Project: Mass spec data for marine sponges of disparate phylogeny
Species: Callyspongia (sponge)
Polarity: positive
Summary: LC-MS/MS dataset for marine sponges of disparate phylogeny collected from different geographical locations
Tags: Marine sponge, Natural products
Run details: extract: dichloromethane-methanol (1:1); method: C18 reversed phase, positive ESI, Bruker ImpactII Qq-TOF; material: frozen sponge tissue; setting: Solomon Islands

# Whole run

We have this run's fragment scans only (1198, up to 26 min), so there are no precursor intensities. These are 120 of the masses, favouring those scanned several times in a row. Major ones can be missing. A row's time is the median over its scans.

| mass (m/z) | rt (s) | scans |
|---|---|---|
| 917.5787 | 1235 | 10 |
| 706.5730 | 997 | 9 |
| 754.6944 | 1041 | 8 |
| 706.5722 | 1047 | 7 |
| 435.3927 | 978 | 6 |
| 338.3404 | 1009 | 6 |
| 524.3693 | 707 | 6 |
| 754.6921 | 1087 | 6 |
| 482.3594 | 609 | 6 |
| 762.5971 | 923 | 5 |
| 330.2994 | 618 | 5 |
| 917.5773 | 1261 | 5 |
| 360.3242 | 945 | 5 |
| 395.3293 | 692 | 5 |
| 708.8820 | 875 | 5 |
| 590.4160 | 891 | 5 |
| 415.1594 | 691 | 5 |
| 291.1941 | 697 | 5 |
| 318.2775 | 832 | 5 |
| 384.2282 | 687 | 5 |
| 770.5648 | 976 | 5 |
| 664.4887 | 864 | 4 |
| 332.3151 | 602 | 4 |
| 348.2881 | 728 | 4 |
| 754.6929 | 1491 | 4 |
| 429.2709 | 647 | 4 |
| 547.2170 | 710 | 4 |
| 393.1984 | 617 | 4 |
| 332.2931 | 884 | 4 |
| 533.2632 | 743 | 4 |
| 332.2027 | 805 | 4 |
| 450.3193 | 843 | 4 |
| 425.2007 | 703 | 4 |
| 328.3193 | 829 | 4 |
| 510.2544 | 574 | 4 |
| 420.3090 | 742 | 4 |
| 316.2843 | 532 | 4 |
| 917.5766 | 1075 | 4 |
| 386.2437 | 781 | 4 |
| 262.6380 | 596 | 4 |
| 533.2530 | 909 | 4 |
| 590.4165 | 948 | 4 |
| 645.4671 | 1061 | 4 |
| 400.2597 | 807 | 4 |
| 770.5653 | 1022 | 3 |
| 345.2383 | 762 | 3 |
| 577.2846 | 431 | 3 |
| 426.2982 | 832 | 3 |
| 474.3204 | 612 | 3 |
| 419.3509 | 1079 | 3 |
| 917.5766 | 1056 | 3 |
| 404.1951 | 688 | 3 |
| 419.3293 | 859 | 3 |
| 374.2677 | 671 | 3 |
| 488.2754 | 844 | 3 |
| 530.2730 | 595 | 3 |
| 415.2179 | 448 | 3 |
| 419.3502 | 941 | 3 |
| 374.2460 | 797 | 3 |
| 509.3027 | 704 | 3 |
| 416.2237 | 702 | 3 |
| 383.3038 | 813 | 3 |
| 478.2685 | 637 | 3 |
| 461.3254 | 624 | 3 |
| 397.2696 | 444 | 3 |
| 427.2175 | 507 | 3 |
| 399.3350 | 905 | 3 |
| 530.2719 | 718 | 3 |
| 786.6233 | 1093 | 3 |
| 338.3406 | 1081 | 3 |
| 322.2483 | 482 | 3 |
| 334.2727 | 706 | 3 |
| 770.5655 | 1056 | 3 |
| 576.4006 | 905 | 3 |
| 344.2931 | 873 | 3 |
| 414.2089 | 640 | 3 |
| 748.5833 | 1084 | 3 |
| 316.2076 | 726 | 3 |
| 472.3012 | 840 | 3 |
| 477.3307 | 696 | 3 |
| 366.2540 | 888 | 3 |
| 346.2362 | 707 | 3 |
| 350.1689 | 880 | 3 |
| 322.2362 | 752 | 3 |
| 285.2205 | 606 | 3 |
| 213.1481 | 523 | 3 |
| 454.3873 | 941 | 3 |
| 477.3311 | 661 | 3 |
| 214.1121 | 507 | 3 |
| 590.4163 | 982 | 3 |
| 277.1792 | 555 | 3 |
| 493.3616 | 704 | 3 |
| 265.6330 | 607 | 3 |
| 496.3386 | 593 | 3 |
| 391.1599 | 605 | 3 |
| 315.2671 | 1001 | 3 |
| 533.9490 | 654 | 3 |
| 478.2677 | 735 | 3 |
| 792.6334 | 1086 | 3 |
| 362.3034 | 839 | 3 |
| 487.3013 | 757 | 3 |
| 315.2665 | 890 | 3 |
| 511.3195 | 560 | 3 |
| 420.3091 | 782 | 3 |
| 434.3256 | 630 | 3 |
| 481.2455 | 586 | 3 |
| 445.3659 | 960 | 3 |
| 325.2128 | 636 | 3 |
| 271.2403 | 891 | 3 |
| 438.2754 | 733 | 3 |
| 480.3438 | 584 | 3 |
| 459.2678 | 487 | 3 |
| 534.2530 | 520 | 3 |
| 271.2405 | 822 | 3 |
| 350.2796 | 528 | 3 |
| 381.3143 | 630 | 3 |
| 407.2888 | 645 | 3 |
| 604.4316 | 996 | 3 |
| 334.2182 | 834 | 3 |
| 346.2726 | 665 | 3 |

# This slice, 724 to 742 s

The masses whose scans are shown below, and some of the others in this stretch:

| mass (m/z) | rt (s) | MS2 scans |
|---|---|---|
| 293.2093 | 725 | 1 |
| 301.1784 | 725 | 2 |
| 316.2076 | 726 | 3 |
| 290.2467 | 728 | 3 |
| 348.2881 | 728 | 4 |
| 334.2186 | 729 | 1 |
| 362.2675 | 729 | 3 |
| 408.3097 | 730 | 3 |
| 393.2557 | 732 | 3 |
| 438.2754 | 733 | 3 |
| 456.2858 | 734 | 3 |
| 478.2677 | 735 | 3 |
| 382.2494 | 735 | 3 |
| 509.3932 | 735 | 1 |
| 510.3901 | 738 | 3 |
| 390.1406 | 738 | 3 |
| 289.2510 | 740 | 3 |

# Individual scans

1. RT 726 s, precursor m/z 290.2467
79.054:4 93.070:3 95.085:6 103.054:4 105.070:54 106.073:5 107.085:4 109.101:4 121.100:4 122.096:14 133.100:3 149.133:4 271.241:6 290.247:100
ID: Likely formula C19H31NO ([M+H]+, ion C19H32NO+).
Ranked candidates for C19H31NO [M+H]+:
- 17% N-(2-phenylethyl)undecanamide, CCCCCCCCCCC(=O)NCCc1ccccc1 (in silico)
- 83% other

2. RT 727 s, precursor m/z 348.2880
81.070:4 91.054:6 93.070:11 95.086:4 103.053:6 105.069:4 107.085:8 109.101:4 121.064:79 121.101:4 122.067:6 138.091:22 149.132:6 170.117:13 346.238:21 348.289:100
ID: Assigned ions: 170.117 C9H16NO2+, 138.091 C8H12NO+, 121.064 C8H9O+, 107.085 C8H11+, 93.070 C7H9+, 91.054 C7H7+. Ion formula C22H38NO2+; adduct and structure open. Likely class: Phenols.

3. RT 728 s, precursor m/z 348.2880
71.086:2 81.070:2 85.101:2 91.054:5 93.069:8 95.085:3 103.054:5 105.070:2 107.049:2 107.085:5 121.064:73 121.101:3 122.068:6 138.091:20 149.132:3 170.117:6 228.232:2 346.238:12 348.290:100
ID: Ion formula C22H38NO2+; adduct and structure open. Likely class: Phenols.

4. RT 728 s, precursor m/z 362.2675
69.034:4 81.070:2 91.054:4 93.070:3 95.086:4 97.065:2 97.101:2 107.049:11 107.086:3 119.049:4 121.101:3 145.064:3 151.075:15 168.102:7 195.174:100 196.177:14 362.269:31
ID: Fragment formulas: 195.174 C13H23O+, 168.102 C9H14NO2+, 151.075 C9H11O2+, 107.049 C7H7O+, 69.034 C4H5O+. Ion formula C22H36NO3+; adduct and structure open. Likely class: Phenols.

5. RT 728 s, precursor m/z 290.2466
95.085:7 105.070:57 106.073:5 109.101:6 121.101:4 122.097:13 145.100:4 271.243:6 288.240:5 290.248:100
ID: Assigned ions: 122.097 C8H12N+, 105.070 C8H9+. Likely formula C19H31NO ([M+H]+, ion C19H32NO+). Likely class: Fatty Acyls.
Ranked candidates for C19H31NO [M+H]+:
- 17% N-(2-phenylethyl)undecanamide, CCCCCCCCCCC(=O)NCCc1ccccc1 (in silico)
- 83% other

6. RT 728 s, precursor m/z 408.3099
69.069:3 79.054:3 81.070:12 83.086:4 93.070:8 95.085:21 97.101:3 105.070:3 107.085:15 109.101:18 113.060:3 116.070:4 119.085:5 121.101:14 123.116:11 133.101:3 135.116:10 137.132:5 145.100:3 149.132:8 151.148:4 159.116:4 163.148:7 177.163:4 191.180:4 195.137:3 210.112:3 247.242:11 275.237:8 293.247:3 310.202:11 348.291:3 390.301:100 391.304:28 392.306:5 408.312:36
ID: Likely formula C24H41NO4 ([M+H]+, ion C24H42NO4+).

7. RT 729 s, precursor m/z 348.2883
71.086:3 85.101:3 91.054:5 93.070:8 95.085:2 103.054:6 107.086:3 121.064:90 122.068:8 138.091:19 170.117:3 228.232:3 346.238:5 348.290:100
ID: Ion formula C22H38NO2+; adduct and structure open. Likely class: Phenols.

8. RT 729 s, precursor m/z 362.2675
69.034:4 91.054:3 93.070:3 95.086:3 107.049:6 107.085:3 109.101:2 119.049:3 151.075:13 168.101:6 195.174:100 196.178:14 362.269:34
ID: Ion formula C22H36NO3+; adduct and structure open.

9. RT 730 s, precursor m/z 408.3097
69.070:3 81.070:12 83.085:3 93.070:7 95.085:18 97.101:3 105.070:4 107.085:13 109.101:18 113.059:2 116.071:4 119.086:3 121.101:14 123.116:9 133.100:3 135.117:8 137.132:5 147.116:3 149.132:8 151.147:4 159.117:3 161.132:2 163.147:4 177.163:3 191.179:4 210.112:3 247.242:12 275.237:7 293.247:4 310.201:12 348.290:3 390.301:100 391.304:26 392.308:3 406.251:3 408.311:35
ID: Peaks explained: 390.301 C24H40NO3+, 247.242 C18H31+, 121.101 C9H13+, 109.101 C8H13+, 107.085 C8H11+, 95.085 C7H11+. Likely formula C24H41NO4 ([M+H]+, ion C24H42NO4+).

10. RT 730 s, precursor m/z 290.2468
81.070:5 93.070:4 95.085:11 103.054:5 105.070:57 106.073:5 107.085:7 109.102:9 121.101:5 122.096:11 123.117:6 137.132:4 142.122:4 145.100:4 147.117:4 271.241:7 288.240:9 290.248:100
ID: Likely formula C19H31NO ([M+H]+, ion C19H32NO+).
Ranked candidates for C19H31NO [M+H]+:
- 17% N-(2-phenylethyl)undecanamide, CCCCCCCCCCC(=O)NCCc1ccccc1 (in silico)
- 83% other

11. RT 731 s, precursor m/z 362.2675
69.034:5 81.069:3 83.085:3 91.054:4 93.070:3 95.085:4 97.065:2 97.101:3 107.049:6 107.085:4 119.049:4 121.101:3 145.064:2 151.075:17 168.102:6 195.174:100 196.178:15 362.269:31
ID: Ion formula C22H36NO3+; adduct and structure open.

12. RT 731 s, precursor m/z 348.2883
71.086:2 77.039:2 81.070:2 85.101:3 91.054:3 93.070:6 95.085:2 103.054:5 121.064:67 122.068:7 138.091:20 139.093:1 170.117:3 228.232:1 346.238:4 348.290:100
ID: Ion formula C22H38NO2+; adduct and structure open. Likely class: Phenols.

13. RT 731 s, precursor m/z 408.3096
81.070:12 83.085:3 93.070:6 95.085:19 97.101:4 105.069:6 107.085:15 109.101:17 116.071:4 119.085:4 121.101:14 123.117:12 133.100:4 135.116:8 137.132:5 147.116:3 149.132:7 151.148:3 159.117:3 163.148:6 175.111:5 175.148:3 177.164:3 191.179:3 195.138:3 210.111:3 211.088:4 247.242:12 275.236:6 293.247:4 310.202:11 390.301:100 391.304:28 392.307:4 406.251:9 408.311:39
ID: Likely formula C24H41NO4 ([M+H]+, ion C24H42NO4+).

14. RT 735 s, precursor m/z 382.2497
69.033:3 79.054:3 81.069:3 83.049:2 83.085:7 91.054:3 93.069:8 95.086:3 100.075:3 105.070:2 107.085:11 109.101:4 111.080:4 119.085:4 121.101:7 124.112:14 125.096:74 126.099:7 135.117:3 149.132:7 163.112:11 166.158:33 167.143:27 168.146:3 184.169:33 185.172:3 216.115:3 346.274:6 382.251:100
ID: Low-mass fragments fit 167.143 C11H19O+, 166.158 C11H20N+, 163.112 C11H15O+, 124.112 C8H14N+, 107.085 C8H11+. Candidate ion formulas, none certain: C20H36N3O2S+, score 0.09. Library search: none.

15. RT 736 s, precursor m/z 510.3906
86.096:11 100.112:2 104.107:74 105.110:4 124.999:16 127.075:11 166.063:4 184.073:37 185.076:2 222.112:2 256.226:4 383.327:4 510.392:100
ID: Characteristic ions: 184.073 phosphocholine head group, 104.107 choline. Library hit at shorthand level: LPC O-18:0 | C26H56NO6P | [M+H]+.

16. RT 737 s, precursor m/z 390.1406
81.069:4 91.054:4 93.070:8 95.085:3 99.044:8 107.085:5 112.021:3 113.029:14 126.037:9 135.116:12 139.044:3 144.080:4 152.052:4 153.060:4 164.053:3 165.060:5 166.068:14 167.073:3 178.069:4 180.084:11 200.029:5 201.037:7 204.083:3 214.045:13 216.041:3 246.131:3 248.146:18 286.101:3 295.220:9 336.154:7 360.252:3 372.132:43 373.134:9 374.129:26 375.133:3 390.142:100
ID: Losses from the precursor: H2O to 372.132. Low-mass fragments fit 144.080 C10H10N+, 135.116 C10H15+, 107.085 C8H11+, 99.044 C5H7O2+, 93.070 C7H9+. No confident formula. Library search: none.

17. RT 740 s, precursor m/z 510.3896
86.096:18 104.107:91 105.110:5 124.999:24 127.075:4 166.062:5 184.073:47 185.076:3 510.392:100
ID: LPC O-18:0, C26H56NO6P, [M+H]+ (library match). The spectrum gives chain length, not branching or attachment site. (ether lysophosphatidylcholine)

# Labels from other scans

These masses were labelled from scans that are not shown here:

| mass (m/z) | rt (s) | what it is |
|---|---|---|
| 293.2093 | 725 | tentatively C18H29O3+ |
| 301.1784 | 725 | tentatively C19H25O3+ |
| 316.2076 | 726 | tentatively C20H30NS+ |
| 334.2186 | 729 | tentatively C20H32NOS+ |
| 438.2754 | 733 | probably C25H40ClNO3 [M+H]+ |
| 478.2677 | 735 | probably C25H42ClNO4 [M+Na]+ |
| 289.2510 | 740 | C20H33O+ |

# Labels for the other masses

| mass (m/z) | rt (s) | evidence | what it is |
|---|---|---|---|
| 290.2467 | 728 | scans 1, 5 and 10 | probably C19H31NO [M+H]+ |
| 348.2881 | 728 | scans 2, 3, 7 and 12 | C22H38NO2+ |
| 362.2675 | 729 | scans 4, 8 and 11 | C22H36NO3+ |
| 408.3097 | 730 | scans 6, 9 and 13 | probably C24H41NO4 [M+H]+ |
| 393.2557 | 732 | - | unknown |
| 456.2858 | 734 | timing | probably [M+H]+ of the molecule that gives 478.2677 (C25H42ClNO4) |
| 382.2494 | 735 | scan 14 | unknown |
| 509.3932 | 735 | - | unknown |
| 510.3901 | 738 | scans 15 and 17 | putatively LPC O-18:0, C26H56NO6P [M+H]+ |
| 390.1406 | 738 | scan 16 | unknown |

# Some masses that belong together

- At 735 s, 2 masses probably come from one molecule, C25H42ClNO4: 478.2677 [M+Na]+ and 456.2858 [M+H]+.